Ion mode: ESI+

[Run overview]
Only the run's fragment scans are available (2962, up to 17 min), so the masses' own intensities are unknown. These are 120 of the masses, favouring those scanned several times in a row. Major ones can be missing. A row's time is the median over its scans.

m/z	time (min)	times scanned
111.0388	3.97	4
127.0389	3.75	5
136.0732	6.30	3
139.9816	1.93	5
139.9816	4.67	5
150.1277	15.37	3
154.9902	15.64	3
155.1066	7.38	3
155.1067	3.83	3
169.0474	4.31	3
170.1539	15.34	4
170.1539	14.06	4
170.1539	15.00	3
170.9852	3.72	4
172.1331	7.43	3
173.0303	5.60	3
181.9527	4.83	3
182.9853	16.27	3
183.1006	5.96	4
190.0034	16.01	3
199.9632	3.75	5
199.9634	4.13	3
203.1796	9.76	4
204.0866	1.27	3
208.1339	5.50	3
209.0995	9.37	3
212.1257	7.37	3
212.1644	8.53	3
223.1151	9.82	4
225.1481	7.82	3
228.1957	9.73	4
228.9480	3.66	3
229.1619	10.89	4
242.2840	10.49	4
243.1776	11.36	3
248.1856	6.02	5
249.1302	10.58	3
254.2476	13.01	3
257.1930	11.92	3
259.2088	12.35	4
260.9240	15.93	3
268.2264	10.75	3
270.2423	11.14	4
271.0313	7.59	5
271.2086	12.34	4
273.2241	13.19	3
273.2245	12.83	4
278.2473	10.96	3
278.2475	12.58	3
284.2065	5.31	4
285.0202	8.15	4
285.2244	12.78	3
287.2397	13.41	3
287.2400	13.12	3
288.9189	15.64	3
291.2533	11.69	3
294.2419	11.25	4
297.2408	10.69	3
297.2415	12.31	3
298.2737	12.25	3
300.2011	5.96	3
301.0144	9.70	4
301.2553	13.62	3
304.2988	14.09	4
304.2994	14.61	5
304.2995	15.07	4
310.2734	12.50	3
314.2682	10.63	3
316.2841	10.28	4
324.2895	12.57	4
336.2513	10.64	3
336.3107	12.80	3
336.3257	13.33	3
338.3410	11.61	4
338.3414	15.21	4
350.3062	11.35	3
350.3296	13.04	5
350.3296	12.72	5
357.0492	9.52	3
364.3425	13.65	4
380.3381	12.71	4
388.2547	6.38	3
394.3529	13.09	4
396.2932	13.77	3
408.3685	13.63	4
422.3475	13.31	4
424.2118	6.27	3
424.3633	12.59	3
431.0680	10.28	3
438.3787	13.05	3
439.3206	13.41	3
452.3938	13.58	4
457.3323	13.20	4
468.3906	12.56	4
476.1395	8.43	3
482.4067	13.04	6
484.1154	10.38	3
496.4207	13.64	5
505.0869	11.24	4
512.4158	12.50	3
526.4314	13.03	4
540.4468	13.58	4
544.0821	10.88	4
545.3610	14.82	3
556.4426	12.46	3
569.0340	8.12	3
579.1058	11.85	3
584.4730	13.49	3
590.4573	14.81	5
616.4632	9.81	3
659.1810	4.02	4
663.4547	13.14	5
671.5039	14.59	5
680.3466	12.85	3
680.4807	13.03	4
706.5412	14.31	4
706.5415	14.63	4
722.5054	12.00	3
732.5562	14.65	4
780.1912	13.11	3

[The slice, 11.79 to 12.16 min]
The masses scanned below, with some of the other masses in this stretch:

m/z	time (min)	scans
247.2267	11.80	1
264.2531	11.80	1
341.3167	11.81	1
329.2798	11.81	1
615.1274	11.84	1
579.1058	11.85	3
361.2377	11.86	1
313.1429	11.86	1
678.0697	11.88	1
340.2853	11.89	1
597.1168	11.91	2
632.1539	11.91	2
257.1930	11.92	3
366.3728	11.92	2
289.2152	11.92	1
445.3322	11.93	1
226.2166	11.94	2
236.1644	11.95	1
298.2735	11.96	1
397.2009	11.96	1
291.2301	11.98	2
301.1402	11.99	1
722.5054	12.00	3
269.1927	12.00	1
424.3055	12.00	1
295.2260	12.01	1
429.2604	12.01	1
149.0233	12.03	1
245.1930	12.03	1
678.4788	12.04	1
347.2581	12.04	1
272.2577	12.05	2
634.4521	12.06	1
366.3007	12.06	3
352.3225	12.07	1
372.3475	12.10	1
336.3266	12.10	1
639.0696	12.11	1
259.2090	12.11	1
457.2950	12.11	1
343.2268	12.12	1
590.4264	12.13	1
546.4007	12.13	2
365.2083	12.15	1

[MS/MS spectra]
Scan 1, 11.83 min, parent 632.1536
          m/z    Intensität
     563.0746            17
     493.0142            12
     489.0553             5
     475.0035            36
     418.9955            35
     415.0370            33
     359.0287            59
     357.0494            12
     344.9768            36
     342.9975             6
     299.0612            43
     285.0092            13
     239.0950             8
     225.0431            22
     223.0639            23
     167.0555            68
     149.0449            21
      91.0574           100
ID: Likely siloxane background ion. (p = 0.95)

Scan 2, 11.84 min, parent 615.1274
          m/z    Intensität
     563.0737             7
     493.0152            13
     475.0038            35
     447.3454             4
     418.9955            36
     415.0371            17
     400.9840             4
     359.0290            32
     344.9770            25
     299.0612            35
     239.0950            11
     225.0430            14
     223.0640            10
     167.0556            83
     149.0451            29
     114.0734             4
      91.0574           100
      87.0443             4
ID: Likely siloxane background ion. (p = 0.95)

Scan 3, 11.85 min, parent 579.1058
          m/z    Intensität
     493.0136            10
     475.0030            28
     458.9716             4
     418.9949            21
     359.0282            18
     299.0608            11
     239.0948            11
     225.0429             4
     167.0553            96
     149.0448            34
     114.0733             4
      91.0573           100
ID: Likely siloxane background ion. (p = 0.95)

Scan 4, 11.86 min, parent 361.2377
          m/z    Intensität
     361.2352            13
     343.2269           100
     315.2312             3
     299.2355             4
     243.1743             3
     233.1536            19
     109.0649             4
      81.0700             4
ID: C22H33O4+; most likely C22H32O4 as [M+H]+. No structure assigned. (p = 0.95).
Fragment ions: 233.1536 C15H21O2+ | 299.2355 C21H31O+ | 343.2269 C22H31O3+ | 361.2352 C22H33O4+ (precursor)

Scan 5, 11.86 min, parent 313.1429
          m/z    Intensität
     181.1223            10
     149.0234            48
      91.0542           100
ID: [M+H]+ of C19H20O4: Benzyl butyl phthalate, CCCCOC(=O)c1ccccc1C(=O)OCc1ccccc1, or an isomer much like it. (p = 0.94). Likely class: Benzene and substituted derivatives.
Fragment ions: 91.0542 C7H7+ | 149.0234 C8H5O3+ | 181.1223 C11H17O2+

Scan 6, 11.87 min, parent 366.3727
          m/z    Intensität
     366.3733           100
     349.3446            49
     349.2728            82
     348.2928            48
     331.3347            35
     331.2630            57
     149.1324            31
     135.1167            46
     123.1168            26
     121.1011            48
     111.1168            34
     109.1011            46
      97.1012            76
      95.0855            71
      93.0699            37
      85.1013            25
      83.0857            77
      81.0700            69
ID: Ion formula C24H48NO+; adduct and structure open. (p = 0.99).
Fragment ions: 81.0700 C6H9+ | 83.0857 C6H11+ | 85.1013 C6H13+ | 93.0699 C7H9+ | 95.0855 C7H11+ | 97.1012 C7H13+ | 109.1011 C8H13+ | 111.1168 C8H15+ | 121.1011 C9H13+ | 123.1168 C9H15+ | 135.1167 C10H15+ | 149.1324 C11H17+ | 331.3347 C24H43+ | 349.3446 C24H45O+ | 366.3733 C24H48NO+ (precursor)

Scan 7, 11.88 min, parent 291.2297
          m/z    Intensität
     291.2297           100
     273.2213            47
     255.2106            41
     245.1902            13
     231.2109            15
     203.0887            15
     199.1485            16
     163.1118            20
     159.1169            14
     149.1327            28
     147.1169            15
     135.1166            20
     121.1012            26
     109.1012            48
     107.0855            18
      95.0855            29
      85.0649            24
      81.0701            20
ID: C19H31O2+; most likely C19H30O2 as [M+H]+. No structure assigned. (p = 0.86).
Fragment ions: 81.0701 C6H9+ | 85.0649 C5H9O+ | 95.0855 C7H11+ | 107.0855 C8H11+ | 109.1012 C8H13+ | 121.1012 C9H13+ | 135.1166 C10H15+ | 147.1169 C11H15+ | 149.1327 C11H17+ | 159.1169 C12H15+ | 163.1118 C11H15O+ | 231.2109 C17H27+ | 245.1902 C17H25O+ | 255.2106 C19H27+ | 273.2213 C19H29O+ | 291.2297 C19H31O2+ (precursor)

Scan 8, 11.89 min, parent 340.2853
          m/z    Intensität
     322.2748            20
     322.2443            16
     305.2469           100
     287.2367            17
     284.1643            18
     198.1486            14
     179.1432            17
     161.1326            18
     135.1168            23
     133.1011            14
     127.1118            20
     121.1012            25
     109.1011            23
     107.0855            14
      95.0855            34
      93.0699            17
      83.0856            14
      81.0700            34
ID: Ion formula C20H38NO3+; adduct and structure open. (p = 1.00).
Fragment ions: 81.0700 C6H9+ | 83.0856 C6H11+ | 93.0699 C7H9+ | 95.0855 C7H11+ | 107.0855 C8H11+ | 109.1011 C8H13+ | 121.1012 C9H13+ | 127.1118 C8H15O+ | 133.1011 C10H13+ | 135.1168 C10H15+ | 161.1326 C12H17+ | 179.1432 C12H19O+ | 198.1486 C11H20NO2+ | 287.2367 C20H31O+ | 305.2469 C20H33O2+ | 322.2748 C20H36NO2+

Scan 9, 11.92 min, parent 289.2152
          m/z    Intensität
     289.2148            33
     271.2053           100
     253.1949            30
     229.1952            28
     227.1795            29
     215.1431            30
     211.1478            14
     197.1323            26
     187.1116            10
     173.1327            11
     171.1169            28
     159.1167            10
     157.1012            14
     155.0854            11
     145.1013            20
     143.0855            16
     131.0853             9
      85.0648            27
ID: Ion formula C19H29O2+; adduct and structure open. (p = 1.00).
Fragment ions: 85.0648 C5H9O+ | 131.0853 C10H11+ | 143.0855 C11H11+ | 145.1013 C11H13+ | 155.0854 C12H11+ | 157.1012 C12H13+ | 159.1167 C12H15+ | 171.1169 C13H15+ | 173.1327 C13H17+ | 187.1116 C13H15O+ | 211.1478 C16H19+ | 215.1431 C15H19O+ | 227.1795 C17H23+ | 229.1952 C17H25+ | 253.1949 C19H25+ | 271.2053 C19H27O+ | 289.2148 C19H29O2+ (precursor)

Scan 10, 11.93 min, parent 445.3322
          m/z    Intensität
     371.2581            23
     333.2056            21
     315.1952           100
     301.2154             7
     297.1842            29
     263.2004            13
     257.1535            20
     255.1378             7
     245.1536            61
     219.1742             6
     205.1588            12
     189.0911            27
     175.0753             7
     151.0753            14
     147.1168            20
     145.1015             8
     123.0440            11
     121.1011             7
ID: Level 4: C28H45O4+.
Fragment ions: 121.1011 C9H13+ | 123.0440 C7H7O2+ | 145.1015 C11H13+ | 147.1168 C11H15+ | 151.0753 C9H11O2+ | 175.0753 C11H11O2+ | 189.0911 C12H13O2+ | 205.1588 C14H21O+ | 219.1742 C15H23O+ | 245.1536 C16H21O2+ | 257.1535 C17H21O2+ | 263.2004 C17H27O2+ | 301.2154 C20H29O2+ | 315.1952 C20H27O3+ | 333.2056 C20H29O4+ | 371.2581 C24H35O3+

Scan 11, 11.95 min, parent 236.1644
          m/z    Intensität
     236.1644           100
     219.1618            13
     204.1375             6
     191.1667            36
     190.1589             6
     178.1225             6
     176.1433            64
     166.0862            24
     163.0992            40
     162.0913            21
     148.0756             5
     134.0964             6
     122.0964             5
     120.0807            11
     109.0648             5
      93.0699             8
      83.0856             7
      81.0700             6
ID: C14H22NO2+; most likely C14H21NO2 as [M+H]+. No structure assigned. (p = 0.94).
Fragment ions: 81.0700 C6H9+ | 83.0856 C6H11+ | 93.0699 C7H9+ | 109.0648 C7H9O+ | 120.0807 C8H10N+ | 122.0964 C8H12N+ | 134.0964 C9H12N+ | 148.0756 C9H10NO+ | 162.0913 C10H12NO+ | 163.0992 C10H13NO+• | 166.0862 C9H12NO2+ | 176.1433 C12H18N+ | 178.1225 C11H16NO+ | 190.1589 C13H20N+ | 191.1667 C13H21N+• | 204.1375 C13H18NO+ | 219.1618 C14H21NO+• | 236.1644 C14H22NO2+ (precursor)

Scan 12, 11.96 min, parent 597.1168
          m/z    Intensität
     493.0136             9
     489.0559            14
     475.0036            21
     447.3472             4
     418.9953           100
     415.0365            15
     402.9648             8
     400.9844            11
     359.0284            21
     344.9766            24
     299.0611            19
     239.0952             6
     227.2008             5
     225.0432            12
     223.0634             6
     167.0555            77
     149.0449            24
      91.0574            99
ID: Likely siloxane background ion. (p = 0.95)

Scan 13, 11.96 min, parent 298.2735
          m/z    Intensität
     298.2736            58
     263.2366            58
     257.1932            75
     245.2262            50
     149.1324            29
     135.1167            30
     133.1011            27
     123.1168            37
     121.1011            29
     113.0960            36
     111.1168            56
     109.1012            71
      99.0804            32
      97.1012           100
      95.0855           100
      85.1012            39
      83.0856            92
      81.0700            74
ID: Ion formula C18H36NO2+; adduct and structure open. (p = 1.00). Likely class: Fatty Acyls.
Fragment ions: 81.0700 C6H9+ | 83.0856 C6H11+ | 85.1012 C6H13+ | 95.0855 C7H11+ | 97.1012 C7H13+ | 99.0804 C6H11O+ | 109.1012 C8H13+ | 111.1168 C8H15+ | 113.0960 C7H13O+ | 121.1011 C9H13+ | 123.1168 C9H15+ | 133.1011 C10H13+ | 135.1167 C10H15+ | 149.1324 C11H17+ | 245.2262 C18H29+ | 263.2366 C18H31O+ | 298.2736 C18H36NO2+ (precursor)

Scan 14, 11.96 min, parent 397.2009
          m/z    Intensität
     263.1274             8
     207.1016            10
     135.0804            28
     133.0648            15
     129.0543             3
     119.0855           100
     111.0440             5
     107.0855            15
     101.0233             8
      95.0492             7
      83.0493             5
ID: Best ion formula, uncertain: C24H29O5+. (p = 0.74).
Fragment ions: 83.0493 C5H7O+ | 95.0492 C6H7O+ | 101.0233 C4H5O3+ | 107.0855 C8H11+ | 111.0440 C6H7O2+ | 119.0855 C9H11+ | 133.0648 C9H9O+ | 135.0804 C9H11O+ | 207.1016 C12H15O3+ | 263.1274 C15H19O4+

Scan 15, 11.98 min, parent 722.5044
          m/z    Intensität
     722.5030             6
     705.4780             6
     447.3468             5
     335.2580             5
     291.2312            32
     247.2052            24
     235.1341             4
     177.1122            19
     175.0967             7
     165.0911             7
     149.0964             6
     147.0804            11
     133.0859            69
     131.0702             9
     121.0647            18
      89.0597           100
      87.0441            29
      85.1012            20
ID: [M+NH4]+ of C37H68O12; a weak lead is CCCCCCCCCc1ccc(OCCOCCOCCOCCOCCOCCOCCOCCOCCOCCOCCO)cc1 or something close to it. (p = 0.52). Likely class: Phenol ethers.
Fragment ions: 85.1012 C6H13+ | 87.0441 C4H7O2+ | 89.0597 C4H9O2+ | 121.0647 C8H9O+ | 131.0702 C6H11O3+ | 133.0859 C6H13O3+ | 147.0804 C10H11O+ | 149.0964 C10H13O+ | 165.0911 C10H13O2+ | 175.0967 C8H15O4+ | 177.1122 C8H17O4+ | 247.2052 C17H27O+ | 291.2312 C19H31O2+ | 335.2580 C21H35O3+ | 705.4780 C37H69O12+ | 722.5030 C37H72NO12+ (precursor)
Possible structures for C37H68O12 [M+NH4]+ (probability): CCCCCCCCCc1ccc(OCCOCCOCCOCCOCCOCCOCCOCCOCCOCCOCCO)cc1 (34%) | CCCCCCC(C)(C)c1ccc(OCCOCCOCCOCCOCCOCCOCCOCCOCCOCCOCCO)cc1 (9%) | CCC(C)CCC(CC)c1ccc(OCCOCCOCCOCCOCCOCCOCCOCCOCCOCCOCCO)cc1 (4%) | none of these (53%)

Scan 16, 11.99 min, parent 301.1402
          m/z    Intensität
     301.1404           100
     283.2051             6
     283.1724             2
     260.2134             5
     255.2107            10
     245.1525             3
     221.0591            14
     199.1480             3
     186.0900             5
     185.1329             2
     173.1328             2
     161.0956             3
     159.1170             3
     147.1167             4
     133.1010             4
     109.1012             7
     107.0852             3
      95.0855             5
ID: Best ion formula, uncertain: C13H21N2O6+. This spectrum alone may not be enough to confirm it.

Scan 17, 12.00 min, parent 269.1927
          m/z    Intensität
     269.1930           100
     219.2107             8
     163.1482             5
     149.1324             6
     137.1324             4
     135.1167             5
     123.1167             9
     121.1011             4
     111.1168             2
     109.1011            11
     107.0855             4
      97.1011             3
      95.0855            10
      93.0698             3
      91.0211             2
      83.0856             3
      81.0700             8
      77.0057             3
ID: Best ion formula, uncertain: C16H29OS+. (p = 0.53).
Fragment ions: 77.0057 C2H5OS+ | 81.0700 C6H9+ | 83.0856 C6H11+ | 91.0211 C3H7OS+ | 93.0698 C7H9+ | 95.0855 C7H11+ | 97.1011 C7H13+ | 107.0855 C8H11+ | 109.1011 C8H13+ | 111.1168 C8H15+ | 121.1011 C9H13+ | 123.1167 C9H15+ | 135.1167 C10H15+ | 137.1324 C10H17+ | 149.1324 C11H17+ | 163.1482 C12H19+ | 219.2107 C16H27+ | 269.1930 C16H29OS+ (precursor)

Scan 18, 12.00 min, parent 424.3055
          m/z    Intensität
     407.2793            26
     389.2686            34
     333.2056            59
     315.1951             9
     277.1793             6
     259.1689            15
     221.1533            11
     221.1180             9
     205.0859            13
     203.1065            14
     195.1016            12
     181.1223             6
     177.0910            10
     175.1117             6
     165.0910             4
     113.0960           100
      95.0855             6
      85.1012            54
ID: C24H42NO5+; most likely C24H38O5 as [M+NH4]+. No structure assigned. (p = 0.98).
Fragment ions: 85.1012 C6H13+ | 95.0855 C7H11+ | 113.0960 C7H13O+ | 165.0910 C10H13O2+ | 175.1117 C12H15O+ | 177.0910 C11H13O2+ | 181.1223 C11H17O2+ | 195.1016 C11H15O3+ | 203.1065 C13H15O2+ | 205.0859 C12H13O3+ | 221.1180 C13H17O3+ | 221.1533 C14H21O2+ | 277.1793 C17H25O3+ | 389.2686 C24H37O4+ | 407.2793 C24H39O5+

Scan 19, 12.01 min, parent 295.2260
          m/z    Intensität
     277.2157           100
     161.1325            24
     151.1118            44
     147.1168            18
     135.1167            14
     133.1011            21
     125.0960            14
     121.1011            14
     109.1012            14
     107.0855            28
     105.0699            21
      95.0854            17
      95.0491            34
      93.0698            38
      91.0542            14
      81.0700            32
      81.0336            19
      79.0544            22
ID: C18H31O3+; most likely C18H30O3 as [M+H]+. No structure assigned. (p = 0.97). Likely class: Fatty Acyls.
Fragment ions: 79.0544 C6H7+ | 81.0336 C5H5O+ | 81.0700 C6H9+ | 91.0542 C7H7+ | 93.0698 C7H9+ | 95.0491 C6H7O+ | 95.0854 C7H11+ | 105.0699 C8H9+ | 107.0855 C8H11+ | 109.1012 C8H13+ | 121.1011 C9H13+ | 125.0960 C8H13O+ | 133.1011 C10H13+ | 135.1167 C10H15+ | 147.1168 C11H15+ | 151.1118 C10H15O+ | 161.1325 C12H17+ | 277.2157 C18H29O2+

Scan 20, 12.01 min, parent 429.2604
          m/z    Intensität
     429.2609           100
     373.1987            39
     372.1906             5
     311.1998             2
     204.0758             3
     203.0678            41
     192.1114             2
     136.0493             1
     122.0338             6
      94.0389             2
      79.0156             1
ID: Elutes with scan 18, and together they fit one molecule, C24H38O5, as [M+NH4]+ there and [M+Na]+ here. So this ion is probably C24H38NaO5+.
Fragment ions: 203.0678 C10H12NaO3+ | 372.1906 C20H29NaO5+• | 373.1987 C20H30NaO5+ | 429.2609 C24H38NaO5+ (precursor)

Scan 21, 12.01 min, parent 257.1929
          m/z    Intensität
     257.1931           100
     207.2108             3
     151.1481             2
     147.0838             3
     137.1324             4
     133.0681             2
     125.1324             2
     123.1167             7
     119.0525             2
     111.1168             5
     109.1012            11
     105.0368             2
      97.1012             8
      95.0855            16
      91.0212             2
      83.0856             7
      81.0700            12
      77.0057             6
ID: C15H29OS+; most likely C15H28OS as [M+H]+. No structure assigned. (p = 0.90).
Fragment ions: 77.0057 C2H5OS+ | 81.0700 C6H9+ | 83.0856 C6H11+ | 91.0212 C3H7OS+ | 95.0855 C7H11+ | 97.1012 C7H13+ | 105.0368 C4H9OS+ | 109.1012 C8H13+ | 111.1168 C8H15+ | 119.0525 C5H11OS+ | 123.1167 C9H15+ | 125.1324 C9H17+ | 133.0681 C6H13OS+ | 137.1324 C10H17+ | 147.0838 C7H15OS+ | 151.1481 C11H19+ | 207.2108 C15H27+ | 257.1931 C15H29OS+ (precursor)

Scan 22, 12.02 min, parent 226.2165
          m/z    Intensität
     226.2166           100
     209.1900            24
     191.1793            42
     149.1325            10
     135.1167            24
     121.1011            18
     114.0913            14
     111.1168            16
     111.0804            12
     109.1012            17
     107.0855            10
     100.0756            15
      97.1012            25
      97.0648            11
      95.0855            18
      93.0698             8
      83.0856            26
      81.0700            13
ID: Best ion formula, uncertain: C14H28NO+. (p = 0.85).
Fragment ions: 81.0700 C6H9+ | 83.0856 C6H11+ | 93.0698 C7H9+ | 95.0855 C7H11+ | 97.0648 C6H9O+ | 97.1012 C7H13+ | 100.0756 C5H10NO+ | 107.0855 C8H11+ | 109.1012 C8H13+ | 111.0804 C7H11O+ | 111.1168 C8H15+ | 114.0913 C6H12NO+ | 121.1011 C9H13+ | 149.1325 C11H17+ | 191.1793 C14H23+ | 209.1900 C14H25O+ | 226.2166 C14H28NO+ (precursor)

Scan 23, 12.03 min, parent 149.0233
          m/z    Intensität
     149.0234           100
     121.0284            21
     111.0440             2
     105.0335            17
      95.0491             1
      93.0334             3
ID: Ion formula C8H5O3+; adduct and structure open. (p = 1.00).
Fragment ions: 93.0334 C6H5O+ | 105.0335 C7H5O+ | 121.0284 C7H5O2+ | 149.0234 C8H5O3+ (precursor)

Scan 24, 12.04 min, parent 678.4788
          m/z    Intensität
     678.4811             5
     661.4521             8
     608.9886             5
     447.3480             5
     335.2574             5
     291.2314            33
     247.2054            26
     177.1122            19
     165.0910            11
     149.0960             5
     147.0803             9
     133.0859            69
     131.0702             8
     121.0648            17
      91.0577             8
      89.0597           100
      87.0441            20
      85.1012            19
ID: [M+NH4]+ of C35H64O11; a weak lead is CCCCCCCCCc1ccc(OCCOCCOCCOCCOCCOCCOCCOCCOCCOCCO)cc1 or something close to it. (p = 0.52). Likely class: Phenol ethers.
Fragment ions: 85.1012 C6H13+ | 87.0441 C4H7O2+ | 89.0597 C4H9O2+ | 121.0648 C8H9O+ | 131.0702 C6H11O3+ | 133.0859 C6H13O3+ | 147.0803 C10H11O+ | 149.0960 C10H13O+ | 165.0910 C10H13O2+ | 177.1122 C8H17O4+ | 247.2054 C17H27O+ | 291.2314 C19H31O2+ | 335.2574 C21H35O3+ | 661.4521 C35H65O11+ | 678.4811 C35H68NO11+ (precursor)
Possible structures for C35H64O11 [M+NH4]+ (probability): CCCCCCCCCc1ccc(OCCOCCOCCOCCOCCOCCOCCOCCOCCOCCO)cc1 (18%) | CCCCCCC(C)(C)c1ccc(OCCOCCOCCOCCOCCOCCOCCOCCOCCOCCO)cc1 (14%) | CC(C)CC(C)CC(C)c1ccc(OCCOCCOCCOCCOCCOCCOCCOCCOCCOCCO)cc1 (6%) | none of these (62%)

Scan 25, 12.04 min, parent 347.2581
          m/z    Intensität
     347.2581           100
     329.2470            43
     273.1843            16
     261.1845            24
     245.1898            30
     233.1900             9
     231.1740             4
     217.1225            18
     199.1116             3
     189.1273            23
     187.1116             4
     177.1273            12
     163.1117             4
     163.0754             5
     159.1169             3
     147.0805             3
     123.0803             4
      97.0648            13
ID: Ion formula C22H35O3+; adduct and structure open. (p = 0.99).
Fragment ions: 97.0648 C6H9O+ | 123.0803 C8H11O+ | 147.0805 C10H11O+ | 159.1169 C12H15+ | 163.0754 C10H11O2+ | 163.1117 C11H15O+ | 177.1273 C12H17O+ | 187.1116 C13H15O+ | 189.1273 C13H17O+ | 217.1225 C14H17O2+ | 231.1740 C16H23O+ | 233.1900 C16H25O+ | 245.1898 C17H25O+ | 261.1845 C17H25O2+ | 273.1843 C18H25O2+ | 329.2470 C22H33O2+ | 347.2581 C22H35O3+ (precursor)

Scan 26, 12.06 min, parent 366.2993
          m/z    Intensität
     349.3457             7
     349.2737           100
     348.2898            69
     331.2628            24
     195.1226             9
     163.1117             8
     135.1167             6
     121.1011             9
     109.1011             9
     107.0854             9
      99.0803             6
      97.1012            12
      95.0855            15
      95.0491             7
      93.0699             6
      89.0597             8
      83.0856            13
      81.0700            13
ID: Ion formula C22H40NO3+; adduct and structure open. (p = 0.99).
Fragment ions: 81.0700 C6H9+ | 83.0856 C6H11+ | 93.0699 C7H9+ | 95.0491 C6H7O+ | 95.0855 C7H11+ | 97.1012 C7H13+ | 99.0803 C6H11O+ | 107.0854 C8H11+ | 109.1011 C8H13+ | 121.1011 C9H13+ | 135.1167 C10H15+ | 163.1117 C11H15O+ | 331.2628 C22H35O2+ | 348.2898 C22H38NO2+ | 349.2737 C22H37O3+

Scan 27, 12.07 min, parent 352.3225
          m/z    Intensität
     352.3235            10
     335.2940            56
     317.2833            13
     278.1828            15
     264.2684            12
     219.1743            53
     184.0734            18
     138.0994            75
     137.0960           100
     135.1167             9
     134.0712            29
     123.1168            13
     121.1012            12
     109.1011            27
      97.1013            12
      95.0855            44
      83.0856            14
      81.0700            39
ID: Best ion formula, uncertain: C22H42NO2+. A better scan would help confirm this. (p = 0.71).
Fragment ions: 81.0700 C6H9+ | 83.0856 C6H11+ | 95.0855 C7H11+ | 97.1013 C7H13+ | 109.1011 C8H13+ | 121.1012 C9H13+ | 123.1168 C9H15+ | 135.1167 C10H15+ | 137.0960 C9H13O+ | 264.2684 C18H34N+ | 317.2833 C22H37O+ | 335.2940 C22H39O2+ | 352.3235 C22H42NO2+ (precursor)

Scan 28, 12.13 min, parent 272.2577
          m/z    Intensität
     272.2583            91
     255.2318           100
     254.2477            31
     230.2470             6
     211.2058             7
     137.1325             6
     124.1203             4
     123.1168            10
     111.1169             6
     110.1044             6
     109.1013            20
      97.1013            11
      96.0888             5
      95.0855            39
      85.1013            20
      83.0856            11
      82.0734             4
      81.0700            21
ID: Formula C16H33NO2, ion [M+H]+. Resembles Myristoyl Ethanolamide (CCCCCCCCCCCCCC(=O)NCCO) but not peak for peak; possibly an isomer. Branching and double-bond position are not determined by this spectrum. Class: Organic nitrogen compounds / Organonitrogen compounds.
Fragment ions: 81.0700 C6H9+ | 83.0856 C6H11+ | 85.1013 C6H13+ | 95.0855 C7H11+ | 97.1013 C7H13+ | 109.1013 C8H13+ | 111.1169 C8H15+ | 123.1168 C9H15+ | 211.2058 C14H27O+ | 254.2477 C16H32NO+ | 255.2318 C16H31O2+ | 272.2583 C16H34NO2+ (precursor)

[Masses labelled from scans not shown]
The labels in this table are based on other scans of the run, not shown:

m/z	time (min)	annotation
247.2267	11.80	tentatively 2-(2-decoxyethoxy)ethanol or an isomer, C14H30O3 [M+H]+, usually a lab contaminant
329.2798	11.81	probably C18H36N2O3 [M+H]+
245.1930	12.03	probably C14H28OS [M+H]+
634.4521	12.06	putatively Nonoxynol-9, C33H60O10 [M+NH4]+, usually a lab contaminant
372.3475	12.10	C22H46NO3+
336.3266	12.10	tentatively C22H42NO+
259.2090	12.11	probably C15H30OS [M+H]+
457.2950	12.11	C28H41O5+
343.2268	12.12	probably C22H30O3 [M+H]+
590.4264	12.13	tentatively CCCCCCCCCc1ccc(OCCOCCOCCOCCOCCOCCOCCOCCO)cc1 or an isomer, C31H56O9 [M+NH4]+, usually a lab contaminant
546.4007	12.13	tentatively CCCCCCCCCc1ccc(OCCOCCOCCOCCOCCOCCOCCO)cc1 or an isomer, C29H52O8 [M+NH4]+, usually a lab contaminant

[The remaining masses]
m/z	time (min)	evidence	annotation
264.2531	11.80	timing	probably [M+NH4]+ of the molecule that gives 247.2267 (tentatively 2-(2-decoxyethoxy)ethanol or an isomer), usually a lab contaminant
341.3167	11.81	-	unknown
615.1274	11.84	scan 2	probably a siloxane background ion
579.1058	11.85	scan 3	probably a siloxane background ion
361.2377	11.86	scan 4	probably C22H32O4 [M+H]+
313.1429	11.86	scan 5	Benzyl butyl phthalate or an isomer, C19H20O4 [M+H]+, usually a lab contaminant
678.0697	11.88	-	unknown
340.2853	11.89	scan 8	C20H38NO3+
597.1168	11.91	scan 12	probably a siloxane background ion
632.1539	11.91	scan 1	probably a siloxane background ion
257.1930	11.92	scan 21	probably C15H28OS [M+H]+
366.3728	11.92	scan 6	C24H48NO+
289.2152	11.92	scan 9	C19H29O2+
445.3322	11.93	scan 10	C28H45O4+
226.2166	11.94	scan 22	tentatively C14H28NO+
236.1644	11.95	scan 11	probably C14H21NO2 [M+H]+
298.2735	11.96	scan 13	C18H36NO2+
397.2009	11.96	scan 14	tentatively C24H29O5+
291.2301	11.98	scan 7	probably C19H30O2 [M+H]+
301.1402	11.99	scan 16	tentatively C13H21N2O6+
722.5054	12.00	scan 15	tentatively CCCCCCCCCc1ccc(OCCOCCOCCOCCOCCOCCOCCOCCOCCOCCOCCO)cc1 or an isomer, C37H68O12 [M+NH4]+, usually a lab contaminant
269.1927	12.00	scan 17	tentatively C16H29OS+
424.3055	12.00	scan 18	probably C24H38O5 [M+NH4]+
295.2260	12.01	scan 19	probably C18H30O3 [M+H]+
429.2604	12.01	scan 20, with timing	probably [M+Na]+ of the molecule that gives 424.3055 (C24H38O5)
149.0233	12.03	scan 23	C8H5O3+
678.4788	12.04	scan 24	tentatively CCCCCCCCCc1ccc(OCCOCCOCCOCCOCCOCCOCCOCCOCCOCCO)cc1 or an isomer, C35H64O11 [M+NH4]+, usually a lab contaminant
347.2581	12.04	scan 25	C22H35O3+
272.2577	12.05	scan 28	tentatively Myristoyl Ethanolamide or an isomer, C16H33NO2 [M+H]+
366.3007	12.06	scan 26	C22H40NO3+
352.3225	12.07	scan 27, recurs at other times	tentatively C22H42NO2+ (perhaps background, or a peak's tail)
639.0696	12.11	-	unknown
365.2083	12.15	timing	probably [M+Na]+ of the molecule that gives 343.2268 (C22H30O3)

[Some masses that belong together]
- At 11.80 min, 2 masses probably come from one molecule, tentatively 2-(2-decoxyethoxy)ethanol or an isomer (C14H30O3), usually a lab contaminant: 247.2267 [M+H]+ and 264.2531 [M+NH4]+.
- At 12.00 min, 2 masses probably come from one molecule, C24H38O5: 424.3055 [M+NH4]+ and 429.2604 [M+Na]+.
- At 12.12 min, 2 masses probably come from one molecule, C22H30O3: 343.2268 [M+H]+ and 365.2083 [M+Na]+.